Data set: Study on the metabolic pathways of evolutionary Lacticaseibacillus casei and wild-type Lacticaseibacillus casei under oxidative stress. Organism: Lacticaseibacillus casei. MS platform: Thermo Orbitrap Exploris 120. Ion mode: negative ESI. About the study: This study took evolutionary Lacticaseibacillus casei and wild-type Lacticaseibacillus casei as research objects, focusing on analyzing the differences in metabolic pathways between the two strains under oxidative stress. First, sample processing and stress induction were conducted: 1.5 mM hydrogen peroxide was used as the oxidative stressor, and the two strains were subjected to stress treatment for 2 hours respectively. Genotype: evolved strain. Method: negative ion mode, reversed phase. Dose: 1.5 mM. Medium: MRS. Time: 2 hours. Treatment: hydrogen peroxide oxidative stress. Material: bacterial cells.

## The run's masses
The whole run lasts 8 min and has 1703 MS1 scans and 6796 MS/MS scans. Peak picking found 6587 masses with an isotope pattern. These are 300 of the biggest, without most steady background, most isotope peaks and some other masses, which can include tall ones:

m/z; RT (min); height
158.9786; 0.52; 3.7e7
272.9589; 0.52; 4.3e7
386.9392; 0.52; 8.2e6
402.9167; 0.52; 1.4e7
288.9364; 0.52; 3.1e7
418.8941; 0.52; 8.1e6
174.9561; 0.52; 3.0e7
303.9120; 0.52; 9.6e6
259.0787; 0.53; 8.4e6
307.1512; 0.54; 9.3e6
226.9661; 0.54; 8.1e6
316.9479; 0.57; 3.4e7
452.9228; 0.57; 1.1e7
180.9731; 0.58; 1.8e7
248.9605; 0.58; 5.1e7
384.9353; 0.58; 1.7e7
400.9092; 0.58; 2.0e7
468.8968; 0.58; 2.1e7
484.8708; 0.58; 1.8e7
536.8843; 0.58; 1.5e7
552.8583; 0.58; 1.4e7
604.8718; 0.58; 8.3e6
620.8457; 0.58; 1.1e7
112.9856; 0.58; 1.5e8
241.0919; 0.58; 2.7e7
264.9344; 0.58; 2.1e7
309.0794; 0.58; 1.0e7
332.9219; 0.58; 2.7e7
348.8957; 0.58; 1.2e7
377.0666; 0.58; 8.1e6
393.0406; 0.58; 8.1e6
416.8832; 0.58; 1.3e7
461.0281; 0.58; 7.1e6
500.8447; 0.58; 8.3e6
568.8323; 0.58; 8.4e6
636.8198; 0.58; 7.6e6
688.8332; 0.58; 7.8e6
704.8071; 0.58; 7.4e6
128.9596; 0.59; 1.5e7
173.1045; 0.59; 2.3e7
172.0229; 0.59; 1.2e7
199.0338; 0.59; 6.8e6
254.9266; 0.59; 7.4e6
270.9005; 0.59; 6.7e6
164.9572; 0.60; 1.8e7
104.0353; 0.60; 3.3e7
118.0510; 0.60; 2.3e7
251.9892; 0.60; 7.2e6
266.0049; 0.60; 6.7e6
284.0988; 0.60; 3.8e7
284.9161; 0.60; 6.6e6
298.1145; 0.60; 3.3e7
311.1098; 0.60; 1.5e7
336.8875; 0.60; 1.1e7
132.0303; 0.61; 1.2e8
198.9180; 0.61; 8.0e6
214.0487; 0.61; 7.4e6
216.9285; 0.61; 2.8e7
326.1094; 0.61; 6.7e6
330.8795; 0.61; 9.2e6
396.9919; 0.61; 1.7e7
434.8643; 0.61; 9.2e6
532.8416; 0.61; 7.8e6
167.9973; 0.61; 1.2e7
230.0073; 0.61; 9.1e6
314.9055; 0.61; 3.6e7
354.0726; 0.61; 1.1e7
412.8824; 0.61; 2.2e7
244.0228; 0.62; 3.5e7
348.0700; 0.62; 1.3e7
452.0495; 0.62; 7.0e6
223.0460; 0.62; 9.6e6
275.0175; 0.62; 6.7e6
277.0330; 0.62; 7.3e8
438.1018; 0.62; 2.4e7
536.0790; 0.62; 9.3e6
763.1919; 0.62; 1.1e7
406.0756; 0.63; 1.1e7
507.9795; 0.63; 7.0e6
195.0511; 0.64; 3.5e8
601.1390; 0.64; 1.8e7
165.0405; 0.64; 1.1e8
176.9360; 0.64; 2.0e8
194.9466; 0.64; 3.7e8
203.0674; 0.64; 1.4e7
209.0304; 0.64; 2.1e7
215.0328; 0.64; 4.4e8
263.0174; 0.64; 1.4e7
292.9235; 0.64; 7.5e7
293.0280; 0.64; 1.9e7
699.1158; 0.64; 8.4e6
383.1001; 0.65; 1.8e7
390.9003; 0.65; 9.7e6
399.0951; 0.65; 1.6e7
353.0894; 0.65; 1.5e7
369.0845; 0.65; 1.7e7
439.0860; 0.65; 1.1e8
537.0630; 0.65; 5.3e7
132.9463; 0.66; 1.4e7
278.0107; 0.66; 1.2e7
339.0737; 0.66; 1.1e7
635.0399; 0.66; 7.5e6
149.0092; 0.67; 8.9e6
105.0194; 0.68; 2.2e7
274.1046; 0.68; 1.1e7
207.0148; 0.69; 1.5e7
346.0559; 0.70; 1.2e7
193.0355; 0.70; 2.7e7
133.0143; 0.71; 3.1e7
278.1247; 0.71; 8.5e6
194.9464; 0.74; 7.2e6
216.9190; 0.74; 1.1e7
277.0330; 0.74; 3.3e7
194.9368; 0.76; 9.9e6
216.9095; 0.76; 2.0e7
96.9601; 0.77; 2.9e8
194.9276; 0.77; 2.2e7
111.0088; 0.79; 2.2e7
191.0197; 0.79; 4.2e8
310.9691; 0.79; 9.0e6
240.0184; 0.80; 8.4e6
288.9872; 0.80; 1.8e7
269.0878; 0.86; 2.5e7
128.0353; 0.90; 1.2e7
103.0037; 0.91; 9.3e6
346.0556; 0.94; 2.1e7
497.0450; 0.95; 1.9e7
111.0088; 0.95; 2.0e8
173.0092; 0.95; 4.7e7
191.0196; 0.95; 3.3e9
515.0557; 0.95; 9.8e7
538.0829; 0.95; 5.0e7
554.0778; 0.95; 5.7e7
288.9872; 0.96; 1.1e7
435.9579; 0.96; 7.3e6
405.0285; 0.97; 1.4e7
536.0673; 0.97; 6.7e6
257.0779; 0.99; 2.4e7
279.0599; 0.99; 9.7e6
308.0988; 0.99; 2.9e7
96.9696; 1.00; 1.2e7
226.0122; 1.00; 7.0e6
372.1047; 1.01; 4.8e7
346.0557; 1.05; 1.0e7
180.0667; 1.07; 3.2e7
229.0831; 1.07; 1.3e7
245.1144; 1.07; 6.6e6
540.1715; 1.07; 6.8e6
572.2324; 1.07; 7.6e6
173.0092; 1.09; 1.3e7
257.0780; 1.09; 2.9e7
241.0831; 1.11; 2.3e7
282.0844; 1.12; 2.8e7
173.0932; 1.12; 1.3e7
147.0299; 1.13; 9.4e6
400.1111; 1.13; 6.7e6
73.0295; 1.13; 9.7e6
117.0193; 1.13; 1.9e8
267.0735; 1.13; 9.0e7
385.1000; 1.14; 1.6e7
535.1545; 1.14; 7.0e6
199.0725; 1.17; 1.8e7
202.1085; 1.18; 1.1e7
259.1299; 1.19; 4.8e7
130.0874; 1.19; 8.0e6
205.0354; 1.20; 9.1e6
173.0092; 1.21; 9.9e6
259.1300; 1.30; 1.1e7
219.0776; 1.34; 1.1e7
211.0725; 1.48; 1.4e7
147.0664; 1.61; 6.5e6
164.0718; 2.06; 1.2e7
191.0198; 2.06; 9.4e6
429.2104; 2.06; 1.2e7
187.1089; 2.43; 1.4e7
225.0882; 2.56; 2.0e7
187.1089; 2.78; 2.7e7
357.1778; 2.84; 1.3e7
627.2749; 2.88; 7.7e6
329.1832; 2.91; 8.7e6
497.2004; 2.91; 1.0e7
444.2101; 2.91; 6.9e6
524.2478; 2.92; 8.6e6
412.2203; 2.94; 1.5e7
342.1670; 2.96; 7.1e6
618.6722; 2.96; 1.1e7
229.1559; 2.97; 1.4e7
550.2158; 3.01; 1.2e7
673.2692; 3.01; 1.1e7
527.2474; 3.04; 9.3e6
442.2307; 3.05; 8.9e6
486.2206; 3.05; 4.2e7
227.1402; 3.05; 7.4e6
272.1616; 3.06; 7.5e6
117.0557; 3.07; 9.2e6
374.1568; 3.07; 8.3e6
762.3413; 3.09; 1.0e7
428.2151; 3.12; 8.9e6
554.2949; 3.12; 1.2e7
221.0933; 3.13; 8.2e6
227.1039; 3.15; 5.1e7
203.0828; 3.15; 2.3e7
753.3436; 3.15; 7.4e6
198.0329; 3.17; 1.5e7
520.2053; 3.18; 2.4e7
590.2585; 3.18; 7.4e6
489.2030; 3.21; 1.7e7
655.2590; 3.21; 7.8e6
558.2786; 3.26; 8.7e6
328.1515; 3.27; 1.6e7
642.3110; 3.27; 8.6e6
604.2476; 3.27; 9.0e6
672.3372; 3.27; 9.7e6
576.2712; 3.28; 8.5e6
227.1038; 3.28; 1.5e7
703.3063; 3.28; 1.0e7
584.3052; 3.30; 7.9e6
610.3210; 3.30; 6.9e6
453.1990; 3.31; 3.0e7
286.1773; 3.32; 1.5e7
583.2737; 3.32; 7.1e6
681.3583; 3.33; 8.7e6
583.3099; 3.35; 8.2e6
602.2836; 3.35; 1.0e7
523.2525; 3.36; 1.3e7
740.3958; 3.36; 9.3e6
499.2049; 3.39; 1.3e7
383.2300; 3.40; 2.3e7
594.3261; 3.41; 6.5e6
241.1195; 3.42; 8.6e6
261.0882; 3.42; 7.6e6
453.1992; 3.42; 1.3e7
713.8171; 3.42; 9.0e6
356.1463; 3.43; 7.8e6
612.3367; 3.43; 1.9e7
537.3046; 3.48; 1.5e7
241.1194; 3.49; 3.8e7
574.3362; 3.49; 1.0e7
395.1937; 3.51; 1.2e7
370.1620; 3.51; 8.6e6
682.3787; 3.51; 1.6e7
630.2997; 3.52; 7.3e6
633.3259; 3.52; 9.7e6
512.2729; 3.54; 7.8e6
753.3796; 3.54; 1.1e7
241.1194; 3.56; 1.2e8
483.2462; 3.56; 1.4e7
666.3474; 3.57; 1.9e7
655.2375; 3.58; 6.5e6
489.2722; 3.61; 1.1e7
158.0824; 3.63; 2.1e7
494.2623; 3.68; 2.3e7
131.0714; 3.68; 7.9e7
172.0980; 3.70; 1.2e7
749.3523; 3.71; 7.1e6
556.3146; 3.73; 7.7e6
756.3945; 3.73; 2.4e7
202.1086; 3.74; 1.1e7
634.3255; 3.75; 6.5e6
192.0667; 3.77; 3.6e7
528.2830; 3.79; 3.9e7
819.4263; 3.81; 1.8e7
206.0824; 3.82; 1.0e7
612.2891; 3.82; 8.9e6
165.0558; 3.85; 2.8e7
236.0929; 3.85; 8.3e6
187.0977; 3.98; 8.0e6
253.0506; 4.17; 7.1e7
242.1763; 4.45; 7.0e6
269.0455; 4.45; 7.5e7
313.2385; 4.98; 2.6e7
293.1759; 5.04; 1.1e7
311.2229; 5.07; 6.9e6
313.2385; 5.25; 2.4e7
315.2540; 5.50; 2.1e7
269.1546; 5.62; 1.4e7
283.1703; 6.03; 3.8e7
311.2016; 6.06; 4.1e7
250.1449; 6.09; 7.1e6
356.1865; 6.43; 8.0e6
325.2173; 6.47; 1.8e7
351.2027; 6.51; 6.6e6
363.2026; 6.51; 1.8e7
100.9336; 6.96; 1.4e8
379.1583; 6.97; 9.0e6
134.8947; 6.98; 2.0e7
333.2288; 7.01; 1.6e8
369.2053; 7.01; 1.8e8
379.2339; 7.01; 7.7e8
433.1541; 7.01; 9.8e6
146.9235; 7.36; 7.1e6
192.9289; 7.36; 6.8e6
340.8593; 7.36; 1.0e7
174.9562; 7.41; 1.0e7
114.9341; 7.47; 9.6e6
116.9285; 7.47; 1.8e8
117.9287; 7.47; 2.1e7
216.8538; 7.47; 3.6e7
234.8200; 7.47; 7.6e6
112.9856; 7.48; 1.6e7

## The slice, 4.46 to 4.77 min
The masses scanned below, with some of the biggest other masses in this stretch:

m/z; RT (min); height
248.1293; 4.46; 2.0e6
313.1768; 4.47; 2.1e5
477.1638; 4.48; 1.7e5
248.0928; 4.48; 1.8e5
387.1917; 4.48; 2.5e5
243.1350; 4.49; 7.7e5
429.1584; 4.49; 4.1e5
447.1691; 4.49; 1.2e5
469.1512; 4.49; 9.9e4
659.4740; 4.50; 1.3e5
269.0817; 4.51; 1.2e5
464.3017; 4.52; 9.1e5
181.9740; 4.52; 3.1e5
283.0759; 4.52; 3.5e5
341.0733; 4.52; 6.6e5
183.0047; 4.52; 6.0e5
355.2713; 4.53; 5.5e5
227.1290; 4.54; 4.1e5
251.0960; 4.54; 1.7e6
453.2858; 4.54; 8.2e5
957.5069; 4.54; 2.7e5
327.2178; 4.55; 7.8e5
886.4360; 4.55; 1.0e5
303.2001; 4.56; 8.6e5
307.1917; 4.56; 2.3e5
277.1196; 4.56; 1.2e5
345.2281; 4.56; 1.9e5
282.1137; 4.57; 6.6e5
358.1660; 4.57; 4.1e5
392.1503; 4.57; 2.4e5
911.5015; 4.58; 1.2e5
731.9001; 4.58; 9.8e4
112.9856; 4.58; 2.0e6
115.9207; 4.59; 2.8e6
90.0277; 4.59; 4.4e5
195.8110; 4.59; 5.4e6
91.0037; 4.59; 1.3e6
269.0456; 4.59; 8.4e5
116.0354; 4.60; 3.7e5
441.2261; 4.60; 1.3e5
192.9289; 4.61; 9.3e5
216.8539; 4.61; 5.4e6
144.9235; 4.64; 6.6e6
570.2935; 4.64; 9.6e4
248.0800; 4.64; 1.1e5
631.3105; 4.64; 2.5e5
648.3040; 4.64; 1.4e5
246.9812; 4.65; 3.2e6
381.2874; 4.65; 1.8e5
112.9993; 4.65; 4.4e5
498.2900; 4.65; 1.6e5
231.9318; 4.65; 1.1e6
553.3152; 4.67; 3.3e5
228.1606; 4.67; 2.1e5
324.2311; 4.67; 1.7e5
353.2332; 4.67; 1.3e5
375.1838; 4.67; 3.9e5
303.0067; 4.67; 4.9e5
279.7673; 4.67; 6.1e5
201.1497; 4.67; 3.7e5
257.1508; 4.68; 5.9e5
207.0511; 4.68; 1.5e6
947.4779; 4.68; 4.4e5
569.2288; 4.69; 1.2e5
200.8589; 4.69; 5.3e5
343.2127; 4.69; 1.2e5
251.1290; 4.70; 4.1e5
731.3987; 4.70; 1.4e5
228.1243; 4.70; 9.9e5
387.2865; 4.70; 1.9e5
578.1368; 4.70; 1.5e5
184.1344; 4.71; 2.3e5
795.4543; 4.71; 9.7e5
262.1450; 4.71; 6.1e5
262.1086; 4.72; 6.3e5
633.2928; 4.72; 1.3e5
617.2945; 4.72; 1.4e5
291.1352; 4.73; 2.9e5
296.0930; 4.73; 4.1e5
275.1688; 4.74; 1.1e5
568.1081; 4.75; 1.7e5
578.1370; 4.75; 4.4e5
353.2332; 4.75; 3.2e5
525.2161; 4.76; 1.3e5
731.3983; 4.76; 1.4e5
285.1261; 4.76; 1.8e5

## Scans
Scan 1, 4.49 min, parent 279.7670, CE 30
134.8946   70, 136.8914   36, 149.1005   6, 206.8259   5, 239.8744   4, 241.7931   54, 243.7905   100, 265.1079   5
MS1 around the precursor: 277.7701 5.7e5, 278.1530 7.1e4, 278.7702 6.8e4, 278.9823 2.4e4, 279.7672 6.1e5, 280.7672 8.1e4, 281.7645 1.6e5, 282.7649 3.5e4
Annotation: Reads as inorganic or metal-containing ion.

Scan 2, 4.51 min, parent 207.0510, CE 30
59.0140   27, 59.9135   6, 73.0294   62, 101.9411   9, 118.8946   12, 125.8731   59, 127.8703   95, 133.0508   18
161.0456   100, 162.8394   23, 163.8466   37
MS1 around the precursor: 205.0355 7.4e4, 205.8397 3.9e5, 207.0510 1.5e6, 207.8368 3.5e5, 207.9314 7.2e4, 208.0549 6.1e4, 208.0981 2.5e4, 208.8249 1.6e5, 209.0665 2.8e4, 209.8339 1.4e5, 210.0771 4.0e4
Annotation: Ion formula C7H11O7-; adduct and structure open.

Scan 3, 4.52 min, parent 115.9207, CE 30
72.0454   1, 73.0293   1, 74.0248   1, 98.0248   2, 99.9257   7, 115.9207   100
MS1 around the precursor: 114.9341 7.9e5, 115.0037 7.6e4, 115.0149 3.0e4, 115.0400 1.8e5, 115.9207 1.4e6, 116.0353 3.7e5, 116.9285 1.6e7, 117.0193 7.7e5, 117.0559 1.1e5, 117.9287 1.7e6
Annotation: No annotation.

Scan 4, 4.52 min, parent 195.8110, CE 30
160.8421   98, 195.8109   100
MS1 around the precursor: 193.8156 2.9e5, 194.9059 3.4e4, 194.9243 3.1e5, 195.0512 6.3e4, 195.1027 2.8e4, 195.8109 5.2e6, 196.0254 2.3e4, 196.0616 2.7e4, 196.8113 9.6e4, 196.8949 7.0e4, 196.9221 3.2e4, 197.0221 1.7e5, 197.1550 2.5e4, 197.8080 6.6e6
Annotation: Reads as inorganic or metal-containing ion.

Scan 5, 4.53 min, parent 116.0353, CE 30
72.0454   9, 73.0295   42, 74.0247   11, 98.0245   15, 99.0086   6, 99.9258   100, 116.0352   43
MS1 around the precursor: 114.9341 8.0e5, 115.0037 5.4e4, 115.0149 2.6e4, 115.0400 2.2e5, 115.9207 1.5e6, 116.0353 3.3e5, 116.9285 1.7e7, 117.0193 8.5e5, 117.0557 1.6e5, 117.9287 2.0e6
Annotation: C4H6NO3-; most likely C4H7NO3 as [M-H]-. No structure assigned. The spectrum may be mixed.

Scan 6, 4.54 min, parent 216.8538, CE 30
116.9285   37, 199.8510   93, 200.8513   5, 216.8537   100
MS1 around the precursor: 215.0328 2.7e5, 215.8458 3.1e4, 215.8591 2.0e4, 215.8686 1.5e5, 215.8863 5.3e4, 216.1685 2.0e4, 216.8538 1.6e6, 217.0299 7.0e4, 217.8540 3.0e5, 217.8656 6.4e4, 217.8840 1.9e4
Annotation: Reads as inorganic or metal-containing ion.

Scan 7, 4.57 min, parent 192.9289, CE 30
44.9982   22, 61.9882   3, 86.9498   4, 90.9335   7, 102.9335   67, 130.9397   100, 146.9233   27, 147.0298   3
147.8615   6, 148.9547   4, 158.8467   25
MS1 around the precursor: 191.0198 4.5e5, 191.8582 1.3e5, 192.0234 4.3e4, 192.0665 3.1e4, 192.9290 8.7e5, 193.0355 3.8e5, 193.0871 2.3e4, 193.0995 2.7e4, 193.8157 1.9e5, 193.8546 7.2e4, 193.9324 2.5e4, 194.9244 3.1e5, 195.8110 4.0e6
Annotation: Reads as inorganic or metal-containing ion.

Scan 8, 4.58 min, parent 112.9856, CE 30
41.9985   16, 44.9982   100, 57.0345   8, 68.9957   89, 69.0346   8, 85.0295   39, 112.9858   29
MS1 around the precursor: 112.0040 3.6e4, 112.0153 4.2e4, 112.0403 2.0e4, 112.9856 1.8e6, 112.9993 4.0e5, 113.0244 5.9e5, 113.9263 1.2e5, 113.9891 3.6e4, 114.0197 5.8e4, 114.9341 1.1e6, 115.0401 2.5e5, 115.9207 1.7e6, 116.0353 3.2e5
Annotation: Ion formula C2F3O2-; adduct and structure open.

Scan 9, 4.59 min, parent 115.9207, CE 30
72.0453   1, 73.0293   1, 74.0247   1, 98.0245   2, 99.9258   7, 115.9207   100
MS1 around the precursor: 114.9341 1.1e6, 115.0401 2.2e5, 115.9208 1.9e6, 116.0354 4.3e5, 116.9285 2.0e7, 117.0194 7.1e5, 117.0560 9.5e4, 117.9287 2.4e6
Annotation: Unknown.

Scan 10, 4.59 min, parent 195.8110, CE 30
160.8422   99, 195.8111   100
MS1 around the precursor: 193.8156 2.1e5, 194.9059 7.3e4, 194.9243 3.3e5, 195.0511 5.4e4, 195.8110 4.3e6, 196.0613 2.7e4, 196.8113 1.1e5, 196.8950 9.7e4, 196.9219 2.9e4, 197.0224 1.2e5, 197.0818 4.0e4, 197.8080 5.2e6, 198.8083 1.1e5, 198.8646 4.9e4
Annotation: Reads as inorganic or metal-containing ion. A better scan would help confirm this.

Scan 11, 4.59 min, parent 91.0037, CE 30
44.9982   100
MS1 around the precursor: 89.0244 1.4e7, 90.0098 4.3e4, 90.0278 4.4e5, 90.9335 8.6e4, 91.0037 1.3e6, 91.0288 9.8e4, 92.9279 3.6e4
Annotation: Ion formula C2H3O4-; adduct and structure open. A better scan would help confirm this.
Annotated peaks:
  44.9982 = CHO2-

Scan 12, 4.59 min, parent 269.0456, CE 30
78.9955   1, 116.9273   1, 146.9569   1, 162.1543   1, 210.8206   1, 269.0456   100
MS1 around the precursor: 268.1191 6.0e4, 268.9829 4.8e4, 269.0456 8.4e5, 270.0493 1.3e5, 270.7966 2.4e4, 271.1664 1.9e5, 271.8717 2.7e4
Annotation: Ion formula probably C15H9O5-.

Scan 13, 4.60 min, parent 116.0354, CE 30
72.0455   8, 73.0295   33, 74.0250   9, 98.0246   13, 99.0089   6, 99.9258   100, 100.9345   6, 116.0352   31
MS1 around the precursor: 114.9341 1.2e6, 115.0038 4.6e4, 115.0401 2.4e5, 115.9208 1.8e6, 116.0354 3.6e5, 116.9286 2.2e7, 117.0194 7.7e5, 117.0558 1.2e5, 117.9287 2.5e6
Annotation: C4H6NO3-; most likely C4H7NO3 as [M-H]-. No structure assigned. The spectrum may be mixed.

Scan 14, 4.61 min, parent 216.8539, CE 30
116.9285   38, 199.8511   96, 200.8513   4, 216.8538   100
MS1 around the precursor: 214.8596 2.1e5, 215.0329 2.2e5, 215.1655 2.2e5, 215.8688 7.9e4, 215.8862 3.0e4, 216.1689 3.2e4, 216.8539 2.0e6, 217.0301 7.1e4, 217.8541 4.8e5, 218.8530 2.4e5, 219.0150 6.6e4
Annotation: Reads as inorganic or metal-containing ion.

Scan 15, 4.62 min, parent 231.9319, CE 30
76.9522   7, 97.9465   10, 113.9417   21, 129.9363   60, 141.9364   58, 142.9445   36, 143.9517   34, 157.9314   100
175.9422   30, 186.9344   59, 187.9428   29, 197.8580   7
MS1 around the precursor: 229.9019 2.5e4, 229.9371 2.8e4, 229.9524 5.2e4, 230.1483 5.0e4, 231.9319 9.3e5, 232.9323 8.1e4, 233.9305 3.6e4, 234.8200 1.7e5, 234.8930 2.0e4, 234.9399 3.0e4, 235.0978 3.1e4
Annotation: Reads as inorganic or metal-containing ion.

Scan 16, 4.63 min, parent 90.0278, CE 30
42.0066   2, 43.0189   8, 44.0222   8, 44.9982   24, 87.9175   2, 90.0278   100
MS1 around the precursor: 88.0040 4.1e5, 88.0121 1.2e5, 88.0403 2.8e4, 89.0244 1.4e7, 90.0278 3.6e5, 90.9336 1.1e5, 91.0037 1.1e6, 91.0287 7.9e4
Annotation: Ion formula C3H5O3-; adduct and structure open. The selected precursor is its M+1 isotope peak.

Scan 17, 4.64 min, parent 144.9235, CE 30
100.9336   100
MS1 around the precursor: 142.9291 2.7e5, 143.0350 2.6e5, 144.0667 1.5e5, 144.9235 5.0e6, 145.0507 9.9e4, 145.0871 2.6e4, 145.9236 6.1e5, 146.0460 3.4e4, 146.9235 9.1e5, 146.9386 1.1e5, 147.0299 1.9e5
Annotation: Reads as inorganic or metal-containing ion. A better scan would help confirm this.

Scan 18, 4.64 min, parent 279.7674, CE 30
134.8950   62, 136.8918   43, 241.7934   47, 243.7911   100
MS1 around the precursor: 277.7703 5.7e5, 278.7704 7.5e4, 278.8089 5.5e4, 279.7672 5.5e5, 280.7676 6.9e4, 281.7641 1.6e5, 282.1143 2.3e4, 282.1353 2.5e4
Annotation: Reads as inorganic or metal-containing ion.

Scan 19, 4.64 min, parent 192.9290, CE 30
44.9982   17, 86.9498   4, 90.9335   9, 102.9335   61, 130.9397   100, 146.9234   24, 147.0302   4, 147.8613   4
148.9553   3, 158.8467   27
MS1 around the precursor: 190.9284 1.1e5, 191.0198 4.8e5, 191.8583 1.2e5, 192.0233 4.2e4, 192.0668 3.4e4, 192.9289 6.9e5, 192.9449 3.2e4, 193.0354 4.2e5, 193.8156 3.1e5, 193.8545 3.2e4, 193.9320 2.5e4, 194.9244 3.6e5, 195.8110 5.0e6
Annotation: Reads as inorganic or metal-containing ion.

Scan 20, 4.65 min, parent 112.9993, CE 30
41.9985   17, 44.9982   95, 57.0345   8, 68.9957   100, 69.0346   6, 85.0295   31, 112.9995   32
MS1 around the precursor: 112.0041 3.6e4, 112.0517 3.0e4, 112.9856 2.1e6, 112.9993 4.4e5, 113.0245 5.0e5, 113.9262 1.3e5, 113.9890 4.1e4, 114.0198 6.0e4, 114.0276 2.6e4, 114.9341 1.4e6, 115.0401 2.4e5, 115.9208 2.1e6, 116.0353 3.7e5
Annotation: C3HN2O3-; most likely C3H2N2O3 as [M-H]-. No structure assigned. The spectrum may be mixed.

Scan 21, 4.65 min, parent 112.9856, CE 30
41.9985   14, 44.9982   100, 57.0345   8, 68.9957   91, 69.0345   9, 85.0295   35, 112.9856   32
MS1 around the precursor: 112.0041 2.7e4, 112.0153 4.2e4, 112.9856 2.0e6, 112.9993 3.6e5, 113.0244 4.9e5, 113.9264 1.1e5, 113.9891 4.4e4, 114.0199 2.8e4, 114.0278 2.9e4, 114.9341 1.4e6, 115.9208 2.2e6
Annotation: Ion formula C2F3O2-; adduct and structure open.

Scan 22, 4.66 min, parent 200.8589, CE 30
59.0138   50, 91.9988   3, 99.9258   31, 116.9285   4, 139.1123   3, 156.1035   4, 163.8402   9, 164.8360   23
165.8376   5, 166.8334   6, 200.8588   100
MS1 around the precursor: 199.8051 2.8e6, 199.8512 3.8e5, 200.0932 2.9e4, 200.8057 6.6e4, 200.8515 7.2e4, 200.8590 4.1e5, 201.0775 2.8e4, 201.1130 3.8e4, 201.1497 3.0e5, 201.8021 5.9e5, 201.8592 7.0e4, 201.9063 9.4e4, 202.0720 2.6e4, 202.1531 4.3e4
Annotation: Reads as inorganic or metal-containing ion. The spectrum may be mixed.

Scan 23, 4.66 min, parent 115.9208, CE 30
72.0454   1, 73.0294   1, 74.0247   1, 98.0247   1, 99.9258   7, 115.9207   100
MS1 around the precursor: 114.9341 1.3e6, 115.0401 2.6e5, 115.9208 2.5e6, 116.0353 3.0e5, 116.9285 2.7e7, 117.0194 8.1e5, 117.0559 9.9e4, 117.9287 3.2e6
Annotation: Not annotated.

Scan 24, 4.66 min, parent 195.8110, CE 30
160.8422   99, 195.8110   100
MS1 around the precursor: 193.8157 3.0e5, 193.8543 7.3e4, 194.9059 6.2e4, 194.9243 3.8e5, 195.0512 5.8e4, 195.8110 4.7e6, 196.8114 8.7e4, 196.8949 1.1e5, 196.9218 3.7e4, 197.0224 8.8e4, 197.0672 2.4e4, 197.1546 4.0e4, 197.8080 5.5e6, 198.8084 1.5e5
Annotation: Reads as inorganic or metal-containing ion. A better scan would help confirm this.

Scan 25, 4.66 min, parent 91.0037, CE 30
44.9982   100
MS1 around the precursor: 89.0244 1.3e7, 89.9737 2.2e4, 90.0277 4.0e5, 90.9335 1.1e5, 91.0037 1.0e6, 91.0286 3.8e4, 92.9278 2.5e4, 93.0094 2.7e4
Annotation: Ion formula C2H3O4-; adduct and structure open. A better scan would help confirm this.
Annotated peaks:
  44.9982 = CHO2-

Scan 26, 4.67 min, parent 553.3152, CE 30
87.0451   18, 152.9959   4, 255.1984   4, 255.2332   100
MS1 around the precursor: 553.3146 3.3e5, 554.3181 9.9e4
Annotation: Ion formula probably C26H50O10P-.
Annotated peaks:
  255.2332 = C16H31O2-
  152.9959 = C3H6O5P-
  87.0451 = C4H7O2-

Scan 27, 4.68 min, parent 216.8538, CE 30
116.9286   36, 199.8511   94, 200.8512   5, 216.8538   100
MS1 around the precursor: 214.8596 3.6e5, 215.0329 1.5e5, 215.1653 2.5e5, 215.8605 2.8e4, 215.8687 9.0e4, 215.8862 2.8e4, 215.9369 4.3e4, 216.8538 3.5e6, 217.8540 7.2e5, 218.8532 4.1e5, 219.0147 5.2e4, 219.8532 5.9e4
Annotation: Reads as inorganic or metal-containing ion.

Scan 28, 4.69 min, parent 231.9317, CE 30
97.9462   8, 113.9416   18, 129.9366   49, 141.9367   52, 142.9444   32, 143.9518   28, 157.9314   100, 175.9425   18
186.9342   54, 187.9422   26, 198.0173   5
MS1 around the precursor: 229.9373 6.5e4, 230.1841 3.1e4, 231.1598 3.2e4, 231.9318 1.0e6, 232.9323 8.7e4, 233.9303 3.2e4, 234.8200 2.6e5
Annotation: Reads as inorganic or metal-containing ion.

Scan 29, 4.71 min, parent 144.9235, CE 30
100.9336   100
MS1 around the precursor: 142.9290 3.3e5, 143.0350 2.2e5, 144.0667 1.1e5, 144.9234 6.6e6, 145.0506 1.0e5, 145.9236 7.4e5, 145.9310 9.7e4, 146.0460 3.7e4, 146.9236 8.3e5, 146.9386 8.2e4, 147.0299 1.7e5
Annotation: Reads as inorganic or metal-containing ion. A better scan would help confirm this.

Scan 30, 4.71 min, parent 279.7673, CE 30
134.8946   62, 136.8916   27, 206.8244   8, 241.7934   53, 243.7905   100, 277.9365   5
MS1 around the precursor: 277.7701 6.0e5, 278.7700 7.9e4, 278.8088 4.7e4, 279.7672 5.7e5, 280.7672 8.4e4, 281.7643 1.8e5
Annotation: Reads as inorganic or metal-containing ion.

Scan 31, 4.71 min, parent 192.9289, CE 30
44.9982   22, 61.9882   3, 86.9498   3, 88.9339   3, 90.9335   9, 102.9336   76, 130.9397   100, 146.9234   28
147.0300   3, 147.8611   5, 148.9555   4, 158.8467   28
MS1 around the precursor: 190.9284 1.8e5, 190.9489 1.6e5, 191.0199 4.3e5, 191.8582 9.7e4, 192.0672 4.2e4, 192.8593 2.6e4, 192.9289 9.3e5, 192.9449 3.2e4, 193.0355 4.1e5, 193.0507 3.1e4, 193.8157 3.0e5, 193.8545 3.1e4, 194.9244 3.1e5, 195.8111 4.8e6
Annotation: Reads as inorganic or metal-containing ion.

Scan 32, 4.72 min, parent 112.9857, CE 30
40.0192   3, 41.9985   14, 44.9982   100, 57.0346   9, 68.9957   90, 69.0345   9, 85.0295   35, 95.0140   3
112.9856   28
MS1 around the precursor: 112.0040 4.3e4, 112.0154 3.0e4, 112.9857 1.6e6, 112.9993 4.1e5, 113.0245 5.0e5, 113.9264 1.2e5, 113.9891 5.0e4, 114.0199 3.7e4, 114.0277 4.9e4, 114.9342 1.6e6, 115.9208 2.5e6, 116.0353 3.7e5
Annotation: Ion formula C2F3O2-; adduct and structure open.

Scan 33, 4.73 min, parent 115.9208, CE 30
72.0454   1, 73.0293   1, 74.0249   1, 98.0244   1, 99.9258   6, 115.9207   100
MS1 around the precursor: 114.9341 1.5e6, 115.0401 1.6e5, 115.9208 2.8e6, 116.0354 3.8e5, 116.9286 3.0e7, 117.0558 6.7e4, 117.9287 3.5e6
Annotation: Unassigned.

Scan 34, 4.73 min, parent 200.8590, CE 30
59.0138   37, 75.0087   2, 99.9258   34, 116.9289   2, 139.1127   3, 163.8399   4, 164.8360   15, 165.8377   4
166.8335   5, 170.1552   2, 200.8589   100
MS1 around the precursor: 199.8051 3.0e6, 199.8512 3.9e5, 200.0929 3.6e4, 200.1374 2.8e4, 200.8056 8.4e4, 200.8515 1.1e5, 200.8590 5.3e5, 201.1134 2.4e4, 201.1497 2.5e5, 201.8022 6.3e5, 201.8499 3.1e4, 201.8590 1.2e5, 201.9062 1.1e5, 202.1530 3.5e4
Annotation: Reads as inorganic or metal-containing ion. The spectrum may be mixed.

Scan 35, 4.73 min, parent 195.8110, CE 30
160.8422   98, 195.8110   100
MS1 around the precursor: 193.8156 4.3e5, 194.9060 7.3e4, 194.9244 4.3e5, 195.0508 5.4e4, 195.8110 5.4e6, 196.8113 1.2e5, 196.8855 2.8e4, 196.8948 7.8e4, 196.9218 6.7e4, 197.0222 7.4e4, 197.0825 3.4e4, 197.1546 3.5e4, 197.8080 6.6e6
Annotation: Reads as inorganic or metal-containing ion. A better scan would help confirm this.

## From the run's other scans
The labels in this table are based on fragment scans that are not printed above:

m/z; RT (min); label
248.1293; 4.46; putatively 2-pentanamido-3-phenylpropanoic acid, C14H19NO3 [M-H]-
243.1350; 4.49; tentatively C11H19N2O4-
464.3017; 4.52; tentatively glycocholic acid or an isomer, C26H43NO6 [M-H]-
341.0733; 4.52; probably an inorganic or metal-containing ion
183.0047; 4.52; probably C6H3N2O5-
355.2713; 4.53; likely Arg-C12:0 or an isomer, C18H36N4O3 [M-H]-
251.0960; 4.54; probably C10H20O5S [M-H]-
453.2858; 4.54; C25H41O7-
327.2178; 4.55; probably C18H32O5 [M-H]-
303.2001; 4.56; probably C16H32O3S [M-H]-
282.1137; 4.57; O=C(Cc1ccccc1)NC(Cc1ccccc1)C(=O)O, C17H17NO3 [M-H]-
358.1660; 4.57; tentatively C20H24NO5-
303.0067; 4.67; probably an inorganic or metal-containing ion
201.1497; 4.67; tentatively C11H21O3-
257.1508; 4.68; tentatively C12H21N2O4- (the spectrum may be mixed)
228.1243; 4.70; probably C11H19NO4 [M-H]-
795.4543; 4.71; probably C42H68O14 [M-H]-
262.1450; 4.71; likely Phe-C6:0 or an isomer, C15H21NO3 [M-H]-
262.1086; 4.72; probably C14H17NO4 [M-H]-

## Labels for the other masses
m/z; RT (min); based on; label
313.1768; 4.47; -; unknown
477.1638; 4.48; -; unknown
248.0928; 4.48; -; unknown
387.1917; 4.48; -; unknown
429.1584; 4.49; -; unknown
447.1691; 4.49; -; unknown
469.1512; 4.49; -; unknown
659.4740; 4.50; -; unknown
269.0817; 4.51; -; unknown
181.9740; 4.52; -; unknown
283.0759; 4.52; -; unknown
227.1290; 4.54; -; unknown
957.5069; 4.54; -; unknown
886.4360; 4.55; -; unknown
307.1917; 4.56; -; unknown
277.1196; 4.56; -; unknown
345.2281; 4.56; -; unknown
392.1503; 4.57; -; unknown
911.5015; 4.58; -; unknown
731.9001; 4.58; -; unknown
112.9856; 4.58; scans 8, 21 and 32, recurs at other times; probably C2F3O2- (perhaps background, or a peak's tail)
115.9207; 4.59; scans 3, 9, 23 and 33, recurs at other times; unknown (perhaps background, or a peak's tail)
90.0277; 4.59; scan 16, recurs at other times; perhaps an isotope peak of C3H5O3- (perhaps background, or a peak's tail)
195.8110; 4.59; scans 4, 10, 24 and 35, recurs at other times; probably an inorganic or metal-containing ion (perhaps background, or a peak's tail)
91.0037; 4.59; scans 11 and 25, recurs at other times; probably C2H3O4- (perhaps background, or a peak's tail)
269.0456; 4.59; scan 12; tentatively C15H9O5-
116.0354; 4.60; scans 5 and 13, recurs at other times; probably C4H7NO3 [M-H]- (the spectrum may be mixed) (perhaps background, or a peak's tail)
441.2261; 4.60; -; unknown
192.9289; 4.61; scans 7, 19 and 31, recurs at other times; probably an inorganic or metal-containing ion (perhaps background, or a peak's tail)
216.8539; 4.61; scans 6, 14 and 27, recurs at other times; probably an inorganic or metal-containing ion (perhaps background, or a peak's tail)
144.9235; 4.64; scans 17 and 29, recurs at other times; probably an inorganic or metal-containing ion (perhaps background, or a peak's tail)
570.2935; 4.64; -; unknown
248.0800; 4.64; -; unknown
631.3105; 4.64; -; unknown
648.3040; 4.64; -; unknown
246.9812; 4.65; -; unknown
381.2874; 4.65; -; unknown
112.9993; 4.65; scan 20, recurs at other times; probably C3H2N2O3 [M-H]- (the spectrum may be mixed) (perhaps background, or a peak's tail)
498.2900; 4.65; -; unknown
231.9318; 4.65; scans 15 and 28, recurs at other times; probably an inorganic or metal-containing ion (perhaps background, or a peak's tail)
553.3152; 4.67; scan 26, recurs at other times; tentatively C26H50O10P- (perhaps background, or a peak's tail)
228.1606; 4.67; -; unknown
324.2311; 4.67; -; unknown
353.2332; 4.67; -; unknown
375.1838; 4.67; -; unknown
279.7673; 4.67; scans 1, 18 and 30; probably an inorganic or metal-containing ion
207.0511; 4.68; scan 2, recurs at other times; probably C7H11O7- (perhaps background, or a peak's tail)
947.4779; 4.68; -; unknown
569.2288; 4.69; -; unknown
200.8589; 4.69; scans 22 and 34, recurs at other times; probably an inorganic or metal-containing ion (perhaps background, or a peak's tail)
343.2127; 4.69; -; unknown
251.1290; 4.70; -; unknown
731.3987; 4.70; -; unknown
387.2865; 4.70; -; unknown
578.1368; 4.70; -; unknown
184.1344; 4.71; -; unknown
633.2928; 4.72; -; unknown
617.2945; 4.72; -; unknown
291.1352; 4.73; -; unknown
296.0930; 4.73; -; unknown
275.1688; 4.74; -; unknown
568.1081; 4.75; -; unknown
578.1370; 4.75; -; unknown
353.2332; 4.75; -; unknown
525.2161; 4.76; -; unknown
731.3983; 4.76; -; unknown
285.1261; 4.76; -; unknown